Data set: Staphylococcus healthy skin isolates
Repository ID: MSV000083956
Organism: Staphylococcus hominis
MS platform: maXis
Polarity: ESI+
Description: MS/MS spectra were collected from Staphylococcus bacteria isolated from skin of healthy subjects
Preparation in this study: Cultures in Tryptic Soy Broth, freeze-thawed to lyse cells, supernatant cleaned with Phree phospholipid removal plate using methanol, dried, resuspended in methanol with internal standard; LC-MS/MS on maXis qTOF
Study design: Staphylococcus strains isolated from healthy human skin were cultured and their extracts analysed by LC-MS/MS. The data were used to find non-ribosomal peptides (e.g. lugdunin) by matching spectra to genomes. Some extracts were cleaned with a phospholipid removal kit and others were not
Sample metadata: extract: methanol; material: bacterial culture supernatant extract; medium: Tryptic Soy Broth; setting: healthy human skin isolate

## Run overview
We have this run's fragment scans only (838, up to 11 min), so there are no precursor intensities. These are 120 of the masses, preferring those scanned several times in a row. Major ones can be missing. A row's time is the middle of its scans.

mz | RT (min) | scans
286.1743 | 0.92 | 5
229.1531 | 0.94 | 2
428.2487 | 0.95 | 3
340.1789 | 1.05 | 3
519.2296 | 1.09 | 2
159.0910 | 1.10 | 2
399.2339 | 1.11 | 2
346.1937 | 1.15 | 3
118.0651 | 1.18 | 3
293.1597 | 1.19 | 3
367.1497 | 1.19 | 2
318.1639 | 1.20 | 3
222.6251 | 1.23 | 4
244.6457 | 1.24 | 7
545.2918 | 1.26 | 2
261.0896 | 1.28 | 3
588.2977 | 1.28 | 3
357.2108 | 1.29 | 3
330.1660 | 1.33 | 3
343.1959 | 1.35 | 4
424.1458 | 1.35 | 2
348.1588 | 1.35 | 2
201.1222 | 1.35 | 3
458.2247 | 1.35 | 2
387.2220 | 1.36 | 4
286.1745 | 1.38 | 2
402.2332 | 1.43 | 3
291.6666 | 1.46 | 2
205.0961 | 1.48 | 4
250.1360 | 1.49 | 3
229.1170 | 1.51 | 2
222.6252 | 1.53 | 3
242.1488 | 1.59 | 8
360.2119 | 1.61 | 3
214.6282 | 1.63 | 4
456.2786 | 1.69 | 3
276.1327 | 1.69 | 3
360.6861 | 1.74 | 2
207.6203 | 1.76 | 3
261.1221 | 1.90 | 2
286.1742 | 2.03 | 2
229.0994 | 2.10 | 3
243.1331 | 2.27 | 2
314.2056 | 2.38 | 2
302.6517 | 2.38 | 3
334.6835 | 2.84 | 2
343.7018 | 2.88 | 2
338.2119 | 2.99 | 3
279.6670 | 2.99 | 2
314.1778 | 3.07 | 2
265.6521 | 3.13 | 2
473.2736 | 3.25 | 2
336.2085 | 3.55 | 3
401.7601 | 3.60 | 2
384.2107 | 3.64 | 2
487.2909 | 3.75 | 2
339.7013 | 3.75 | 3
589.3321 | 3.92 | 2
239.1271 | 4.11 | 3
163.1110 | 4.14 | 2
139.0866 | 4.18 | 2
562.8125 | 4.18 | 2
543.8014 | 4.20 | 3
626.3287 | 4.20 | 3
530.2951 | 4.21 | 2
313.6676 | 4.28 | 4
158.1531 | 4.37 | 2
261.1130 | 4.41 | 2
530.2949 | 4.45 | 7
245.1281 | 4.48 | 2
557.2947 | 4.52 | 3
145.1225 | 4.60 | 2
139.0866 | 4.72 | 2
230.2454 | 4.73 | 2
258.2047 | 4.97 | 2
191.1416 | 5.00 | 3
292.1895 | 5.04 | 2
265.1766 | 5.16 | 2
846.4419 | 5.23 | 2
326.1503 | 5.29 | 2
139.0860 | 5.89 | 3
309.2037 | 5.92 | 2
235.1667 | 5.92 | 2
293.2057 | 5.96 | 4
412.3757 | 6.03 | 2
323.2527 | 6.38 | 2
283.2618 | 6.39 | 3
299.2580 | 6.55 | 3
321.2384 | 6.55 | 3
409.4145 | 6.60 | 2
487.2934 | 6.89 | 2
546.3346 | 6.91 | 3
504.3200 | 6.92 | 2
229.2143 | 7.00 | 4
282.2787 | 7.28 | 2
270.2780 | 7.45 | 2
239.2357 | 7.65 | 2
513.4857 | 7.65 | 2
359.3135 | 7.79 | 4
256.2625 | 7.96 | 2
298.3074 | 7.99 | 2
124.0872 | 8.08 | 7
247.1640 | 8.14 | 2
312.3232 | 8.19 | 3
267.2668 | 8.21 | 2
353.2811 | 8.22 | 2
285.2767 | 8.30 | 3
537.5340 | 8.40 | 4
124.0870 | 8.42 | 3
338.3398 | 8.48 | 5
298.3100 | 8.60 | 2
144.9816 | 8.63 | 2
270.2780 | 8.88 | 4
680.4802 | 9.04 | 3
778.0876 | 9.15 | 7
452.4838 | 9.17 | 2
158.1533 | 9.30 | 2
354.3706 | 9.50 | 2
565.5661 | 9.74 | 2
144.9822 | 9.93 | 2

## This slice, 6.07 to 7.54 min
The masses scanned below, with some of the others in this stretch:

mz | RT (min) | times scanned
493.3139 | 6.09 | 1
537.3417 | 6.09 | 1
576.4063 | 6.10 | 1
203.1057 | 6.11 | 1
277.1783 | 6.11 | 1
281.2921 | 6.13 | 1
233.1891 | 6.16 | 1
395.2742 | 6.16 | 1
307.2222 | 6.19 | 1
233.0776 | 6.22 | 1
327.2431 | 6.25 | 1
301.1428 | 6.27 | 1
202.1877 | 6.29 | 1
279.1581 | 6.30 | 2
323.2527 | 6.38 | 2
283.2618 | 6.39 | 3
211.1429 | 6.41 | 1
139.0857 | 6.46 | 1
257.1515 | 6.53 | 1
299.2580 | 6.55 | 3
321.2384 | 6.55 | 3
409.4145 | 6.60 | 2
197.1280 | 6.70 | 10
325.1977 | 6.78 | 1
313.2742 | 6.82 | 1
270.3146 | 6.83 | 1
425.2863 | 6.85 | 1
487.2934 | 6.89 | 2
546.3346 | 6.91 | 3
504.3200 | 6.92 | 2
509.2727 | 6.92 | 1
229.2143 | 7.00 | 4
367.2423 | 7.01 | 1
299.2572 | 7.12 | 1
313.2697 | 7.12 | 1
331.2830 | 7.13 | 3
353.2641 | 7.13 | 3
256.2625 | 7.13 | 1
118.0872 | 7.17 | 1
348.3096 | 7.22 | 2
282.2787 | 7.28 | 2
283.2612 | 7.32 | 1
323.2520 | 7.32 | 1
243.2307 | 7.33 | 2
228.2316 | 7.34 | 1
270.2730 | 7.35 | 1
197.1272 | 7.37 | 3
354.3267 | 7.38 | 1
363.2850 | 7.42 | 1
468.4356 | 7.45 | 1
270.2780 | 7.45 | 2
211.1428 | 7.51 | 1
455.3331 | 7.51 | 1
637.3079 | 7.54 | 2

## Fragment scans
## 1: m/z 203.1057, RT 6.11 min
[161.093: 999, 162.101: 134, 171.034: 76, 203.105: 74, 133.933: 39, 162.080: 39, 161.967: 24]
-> The ion is C13H15O2+. A better scan would help confirm this. Much of the strong signal is not assigned to this ion.

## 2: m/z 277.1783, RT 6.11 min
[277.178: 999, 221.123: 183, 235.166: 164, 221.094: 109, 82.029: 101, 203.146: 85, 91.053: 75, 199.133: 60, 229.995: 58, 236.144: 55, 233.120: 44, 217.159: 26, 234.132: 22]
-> Best ion formula, uncertain: C17H25O3+. A better scan would help confirm this.

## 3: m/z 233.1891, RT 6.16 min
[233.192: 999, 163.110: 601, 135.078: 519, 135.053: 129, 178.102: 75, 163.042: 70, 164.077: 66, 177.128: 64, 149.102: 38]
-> The ion is C16H25O+. A better scan would help confirm this.

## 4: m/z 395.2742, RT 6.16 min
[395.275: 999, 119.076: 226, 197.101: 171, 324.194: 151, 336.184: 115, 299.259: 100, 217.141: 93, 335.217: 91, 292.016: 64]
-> Best ion formula, uncertain: C21H40NaO5+. Another ion of the same compound would help confirm this.

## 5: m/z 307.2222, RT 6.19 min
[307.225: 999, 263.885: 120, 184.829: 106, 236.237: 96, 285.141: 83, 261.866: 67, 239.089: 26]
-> Best ion formula, uncertain: C17H32NaO3+. Another ion of the same compound would help confirm this.

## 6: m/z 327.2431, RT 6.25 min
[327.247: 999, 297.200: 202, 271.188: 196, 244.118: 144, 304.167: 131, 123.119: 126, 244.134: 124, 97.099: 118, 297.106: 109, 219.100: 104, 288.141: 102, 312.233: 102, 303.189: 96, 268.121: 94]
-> Best ion formula, uncertain: C21H31N2O+. A better scan would help confirm this.

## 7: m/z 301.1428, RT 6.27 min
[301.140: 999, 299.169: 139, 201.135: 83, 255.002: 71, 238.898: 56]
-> Best ion formula, uncertain: C16H22NaO4+. A better scan would help confirm this.

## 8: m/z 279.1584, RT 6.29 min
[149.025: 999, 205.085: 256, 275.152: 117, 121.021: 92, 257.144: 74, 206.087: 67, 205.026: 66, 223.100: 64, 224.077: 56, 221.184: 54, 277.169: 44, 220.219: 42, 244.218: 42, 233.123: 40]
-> Tentatively Dibutyl phthalate, CCCCOC(=O)c1ccccc1C(=O)OCCCC or a related isomer (C16H22O4, [M+H]+). Class: Benzene and substituted derivatives.
Candidates for C16H22O4 [M+H]+, with the chance of each: Dibutyl phthalate, CCCCOC(=O)c1ccccc1C(=O)OCCCC: 0.39; Butyl isobutyl phthalate, CCCCOC(=O)c1ccccc1C(=O)OCC(C)C: 0.14; Diisobutyl phthalate, CC(C)COC(=O)c1ccccc1C(=O)OCC(C)C: 0.04; not listed: 0.43
Assigned peaks: 149.025: C8H5O3+ (C8H18O lost); 205.085: C12H13O3+ (C4H10O lost)

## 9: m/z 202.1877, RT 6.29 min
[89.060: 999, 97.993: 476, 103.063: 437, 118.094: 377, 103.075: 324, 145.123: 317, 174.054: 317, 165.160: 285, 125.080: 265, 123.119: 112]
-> Best ion formula, uncertain: C12H25O2+. The selected precursor is its M+1 isotope peak.

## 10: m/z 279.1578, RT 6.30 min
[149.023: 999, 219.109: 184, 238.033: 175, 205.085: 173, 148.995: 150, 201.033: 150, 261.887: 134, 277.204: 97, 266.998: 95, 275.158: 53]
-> Tentatively Dibutyl phthalate, CCCCOC(=O)c1ccccc1C(=O)OCCCC or a related isomer (C16H22O4, [M+H]+).
Assigned peaks: 149.023: C8H5O3+ (C8H18O lost); 205.085: C12H13O3+ (C4H10O lost)

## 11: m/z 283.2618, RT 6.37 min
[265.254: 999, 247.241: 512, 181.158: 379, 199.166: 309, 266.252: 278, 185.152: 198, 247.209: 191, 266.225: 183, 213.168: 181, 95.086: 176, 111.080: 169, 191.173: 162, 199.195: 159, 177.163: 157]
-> The ion is C18H35O2+. Much of the strong signal is not assigned to this ion.

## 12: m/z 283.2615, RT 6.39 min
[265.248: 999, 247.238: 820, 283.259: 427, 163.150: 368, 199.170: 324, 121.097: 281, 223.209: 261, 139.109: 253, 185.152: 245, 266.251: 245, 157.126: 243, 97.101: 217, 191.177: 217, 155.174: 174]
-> The ion is C18H35O2+.

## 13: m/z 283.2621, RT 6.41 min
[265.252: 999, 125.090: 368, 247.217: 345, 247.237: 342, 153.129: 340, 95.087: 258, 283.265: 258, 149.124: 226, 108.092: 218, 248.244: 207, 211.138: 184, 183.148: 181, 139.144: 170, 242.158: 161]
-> Best ion formula, uncertain: C18H35O2+. Much of the strong signal is not assigned to this ion.

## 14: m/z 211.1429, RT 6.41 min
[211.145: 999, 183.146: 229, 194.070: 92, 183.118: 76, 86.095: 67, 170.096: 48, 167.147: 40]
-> Likely formula C11H18N2O2 ([M+H]+, ion C11H19N2O2+).

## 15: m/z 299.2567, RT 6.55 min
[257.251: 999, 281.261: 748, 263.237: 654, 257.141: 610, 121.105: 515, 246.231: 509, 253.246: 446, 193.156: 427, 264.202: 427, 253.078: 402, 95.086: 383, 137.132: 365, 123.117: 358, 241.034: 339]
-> Neutral losses: 2 H2O to 263.237. Fragments with one fitting formula: 123.117 C9H15+.

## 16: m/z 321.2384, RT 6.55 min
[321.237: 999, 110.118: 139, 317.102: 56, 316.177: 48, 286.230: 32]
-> Best ion formula, uncertain: C18H34NaO3+. Another ion of the same compound would help confirm this.

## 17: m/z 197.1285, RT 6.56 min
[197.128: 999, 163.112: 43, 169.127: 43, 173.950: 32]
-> Best ion formula, uncertain: C10H17N2O2+. A better scan would help confirm this.

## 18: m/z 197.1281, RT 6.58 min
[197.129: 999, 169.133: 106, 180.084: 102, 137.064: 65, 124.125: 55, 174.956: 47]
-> Best ion formula, uncertain: C10H17N2O2+. A better scan would help confirm this.

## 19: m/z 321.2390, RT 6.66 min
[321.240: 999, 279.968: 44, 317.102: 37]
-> Best ion formula, uncertain: C20H33O3+. A better scan would help confirm this.

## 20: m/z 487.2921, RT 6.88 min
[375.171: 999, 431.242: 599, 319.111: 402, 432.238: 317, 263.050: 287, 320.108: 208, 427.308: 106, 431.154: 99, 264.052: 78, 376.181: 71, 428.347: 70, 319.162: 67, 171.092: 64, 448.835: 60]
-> Tentatively CC(C)(C)c1cc2c(c(C(C)(C)C)c1)OP(=O)(O)Oc1c(cc(C(C)(C)C)cc1C(C)(C)C)C2 (C29H43O4P, [M+H]+). Class: Organic phosphoric acids and derivatives.
Candidates for C29H43O4P [M+H]+, with the chance of each: CC(C)(C)c1cc2c(c(C(C)(C)C)c1)OP(=O)(O)Oc1c(cc(C(C)(C)C)cc1C(C)(C)C)C2: 0.54; COP1(=O)Oc2c(cc(C(C)(C)C)cc2C(C)(C)C)-c2cc(C(C)(C)C)cc(C(C)(C)C)c2O1: 0.03; CC(C)(C)c1cc(C(C)(C)C)c2cc1Cc1cc(c(C(C)(C)C)cc1C(C)(C)C)OP(=O)(O)O2: 0.03; not listed: 0.40
Assigned peaks: 319.111: C17H20O4P+ (C12H24 lost); 375.171: C21H28O4P+ (C8H16 lost)

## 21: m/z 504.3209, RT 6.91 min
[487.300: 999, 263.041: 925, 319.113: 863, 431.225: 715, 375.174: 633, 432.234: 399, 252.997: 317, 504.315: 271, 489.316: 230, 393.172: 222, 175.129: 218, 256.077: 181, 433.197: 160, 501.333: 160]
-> Appears at about the same time as scan 20, and together they fit one molecule, C29H43O4P, as [M+H]+ there and [M+NH4]+ here. That would make the ion C29H47NO4P+.

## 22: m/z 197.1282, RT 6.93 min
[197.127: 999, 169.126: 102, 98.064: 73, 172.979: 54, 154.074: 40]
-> Best ion formula, uncertain: C10H17N2O2+. A better scan would help confirm this.

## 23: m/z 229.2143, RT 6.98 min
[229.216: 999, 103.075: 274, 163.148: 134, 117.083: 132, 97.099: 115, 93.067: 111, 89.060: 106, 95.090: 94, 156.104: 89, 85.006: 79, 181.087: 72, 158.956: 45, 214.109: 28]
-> Best ion formula, uncertain: C14H29O2+.

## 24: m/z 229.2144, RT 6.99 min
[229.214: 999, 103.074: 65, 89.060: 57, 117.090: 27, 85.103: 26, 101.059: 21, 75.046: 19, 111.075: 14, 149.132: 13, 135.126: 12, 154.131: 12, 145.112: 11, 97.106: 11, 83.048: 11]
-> The ion is C14H29O2+.

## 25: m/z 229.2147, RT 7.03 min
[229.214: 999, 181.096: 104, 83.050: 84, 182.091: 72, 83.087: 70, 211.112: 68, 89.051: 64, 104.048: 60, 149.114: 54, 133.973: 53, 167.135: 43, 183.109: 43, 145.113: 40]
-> Best ion formula, uncertain: C14H29O2+. A better scan would help confirm this.

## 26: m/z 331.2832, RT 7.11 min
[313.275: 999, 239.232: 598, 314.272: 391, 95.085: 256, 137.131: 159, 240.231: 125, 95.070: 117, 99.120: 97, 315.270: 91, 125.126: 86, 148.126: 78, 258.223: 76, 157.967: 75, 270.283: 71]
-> A weak lead: MG 16:0, C19H38O4, [M+H]+.
Assigned peaks: 95.085: C7H11+; 137.131: C10H17+; 313.275: C19H37O3+ (H2O lost)

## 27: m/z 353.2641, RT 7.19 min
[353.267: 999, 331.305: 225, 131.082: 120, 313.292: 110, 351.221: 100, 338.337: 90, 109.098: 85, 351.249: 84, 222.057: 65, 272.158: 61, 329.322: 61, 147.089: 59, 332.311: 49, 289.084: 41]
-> Elutes with scan 26, and the two masses fit one molecule, C19H38O4, as [M+H]+ there and [M+Na]+ here. The ion is then C19H38NaO4+.

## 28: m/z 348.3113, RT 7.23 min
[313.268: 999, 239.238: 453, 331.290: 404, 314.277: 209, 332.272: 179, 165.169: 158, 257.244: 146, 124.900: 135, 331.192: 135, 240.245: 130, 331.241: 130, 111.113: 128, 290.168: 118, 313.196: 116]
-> The ion is C19H42NO4+. A better scan would help confirm this. Much of the strong signal is not assigned to this ion.

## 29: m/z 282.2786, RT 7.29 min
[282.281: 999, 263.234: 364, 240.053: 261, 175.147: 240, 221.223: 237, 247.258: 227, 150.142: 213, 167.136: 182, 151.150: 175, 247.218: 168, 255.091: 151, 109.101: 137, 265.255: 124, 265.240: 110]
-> The ion is C18H36NO+. A better scan would help confirm this. Much of the strong signal is not assigned to this ion.

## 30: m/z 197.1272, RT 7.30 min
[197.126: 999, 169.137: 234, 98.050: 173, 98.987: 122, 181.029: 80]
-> Best ion formula, uncertain: C10H17N2O2+. A better scan would help confirm this.

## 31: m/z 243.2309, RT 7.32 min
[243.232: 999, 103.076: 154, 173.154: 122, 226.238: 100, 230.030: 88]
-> Likely formula C15H30O2 ([M+H]+, ion C15H31O2+).
Assigned peaks: 103.076: C5H11O2+ (C10H20 lost); 173.154: C10H21O2+ (C5H10 lost); 243.232: C15H31O2+ precursor

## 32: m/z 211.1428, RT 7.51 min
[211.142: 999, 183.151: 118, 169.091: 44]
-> Likely formula C11H18N2O2 ([M+H]+, ion C11H19N2O2+). A better scan would help confirm this.
Candidates for C11H18N2O2 [M+H]+, with the chance of each: Cyclo(proline-leucine), CC(C)CC1NC(=O)C2CCCN2C1=O: 0.37; CCCCC1NC(=O)C2CCCN2C1=O: 0.16; not listed: 0.47
Assigned peaks: 183.151: C10H19N2O+ (CO lost); 211.142: C11H19N2O2+ precursor

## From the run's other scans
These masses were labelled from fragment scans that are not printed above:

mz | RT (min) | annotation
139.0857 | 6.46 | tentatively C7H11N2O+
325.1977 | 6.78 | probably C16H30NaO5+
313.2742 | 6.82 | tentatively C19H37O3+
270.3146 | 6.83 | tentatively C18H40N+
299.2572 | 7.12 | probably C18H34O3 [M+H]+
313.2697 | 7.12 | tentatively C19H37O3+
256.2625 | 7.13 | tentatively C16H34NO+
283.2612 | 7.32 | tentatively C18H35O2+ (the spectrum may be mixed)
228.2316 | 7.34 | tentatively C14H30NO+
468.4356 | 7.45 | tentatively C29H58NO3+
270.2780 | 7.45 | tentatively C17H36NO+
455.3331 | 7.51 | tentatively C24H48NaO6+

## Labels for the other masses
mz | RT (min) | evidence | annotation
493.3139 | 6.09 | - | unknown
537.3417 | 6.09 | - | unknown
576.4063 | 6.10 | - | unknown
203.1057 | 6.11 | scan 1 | probably C13H15O2+ (the spectrum may be mixed)
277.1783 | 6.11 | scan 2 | tentatively C17H25O3+
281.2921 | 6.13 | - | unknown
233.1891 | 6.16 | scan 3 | probably C16H25O+
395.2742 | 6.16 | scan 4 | tentatively C21H40NaO5+
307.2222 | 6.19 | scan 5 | tentatively C17H32NaO3+
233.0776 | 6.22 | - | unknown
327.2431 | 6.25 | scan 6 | tentatively C21H31N2O+
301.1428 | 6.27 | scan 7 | tentatively C16H22NaO4+
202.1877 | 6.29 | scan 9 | perhaps an isotope peak of C12H25O2+
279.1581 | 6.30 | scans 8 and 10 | tentatively Dibutyl phthalate or an isomer, C16H22O4 [M+H]+, usually a lab contaminant
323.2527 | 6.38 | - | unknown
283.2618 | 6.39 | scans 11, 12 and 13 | probably C18H35O2+ (the spectrum may be mixed)
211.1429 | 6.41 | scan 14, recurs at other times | probably C11H18N2O2 [M+H]+ (perhaps background, or a peak's tail)
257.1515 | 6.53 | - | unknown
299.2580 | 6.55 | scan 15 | unknown
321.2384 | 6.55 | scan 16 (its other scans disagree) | tentatively C18H34NaO3+
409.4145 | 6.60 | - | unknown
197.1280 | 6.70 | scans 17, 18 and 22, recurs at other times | tentatively C10H17N2O2+ (perhaps background, or a peak's tail)
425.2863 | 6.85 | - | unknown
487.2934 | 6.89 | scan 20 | tentatively CC(C)(C)c1cc2c(c(C(C)(C)C)c1)OP(=O)(O)Oc1c(cc(C(C)(C)C)cc1C(C)(C)C)C2, C29H43O4P [M+H]+, usually a lab contaminant
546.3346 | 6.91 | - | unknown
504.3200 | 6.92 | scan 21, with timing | probably [M+NH4]+ of the molecule that gives 487.2934 (C29H43O4P), usually a lab contaminant
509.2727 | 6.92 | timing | probably [M+Na]+ of the molecule that gives 487.2934 (C29H43O4P), usually a lab contaminant
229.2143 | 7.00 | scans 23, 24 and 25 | tentatively C14H29O2+
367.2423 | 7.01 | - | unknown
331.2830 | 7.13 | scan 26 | tentatively MG 16:0, C19H38O4 [M+H]+
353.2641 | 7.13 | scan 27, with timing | probably [M+Na]+ of the molecule that gives 331.2830 (tentatively MG 16:0)
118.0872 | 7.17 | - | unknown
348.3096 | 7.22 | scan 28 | probably C19H42NO4+ (the spectrum may be mixed)
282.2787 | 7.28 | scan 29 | probably C18H36NO+ (the spectrum may be mixed)
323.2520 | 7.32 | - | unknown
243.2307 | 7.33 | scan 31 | probably C15H30O2 [M+H]+
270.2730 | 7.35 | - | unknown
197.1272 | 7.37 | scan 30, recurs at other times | tentatively C10H17N2O2+ (perhaps background, or a peak's tail)
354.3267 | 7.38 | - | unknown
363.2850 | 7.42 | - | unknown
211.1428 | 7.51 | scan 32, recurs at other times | probably C11H18N2O2 [M+H]+ (perhaps background, or a peak's tail)
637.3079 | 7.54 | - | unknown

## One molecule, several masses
- At 6.89 min, 3 masses probably come from one molecule, tentatively CC(C)(C)c1cc2c(c(C(C)(C)C)c1)OP(=O)(O)Oc1c(cc(C(C)(C)C)cc1C(C)(C)C)C2 (C29H43O4P), usually a lab contaminant: 487.2934 [M+H]+, 509.2727 [M+Na]+ and 504.3200 [M+NH4]+.
- At 7.13 min, 2 masses probably come from one molecule, tentatively MG 16:0 (C19H38O4): 331.2830 [M+H]+ and 353.2641 [M+Na]+.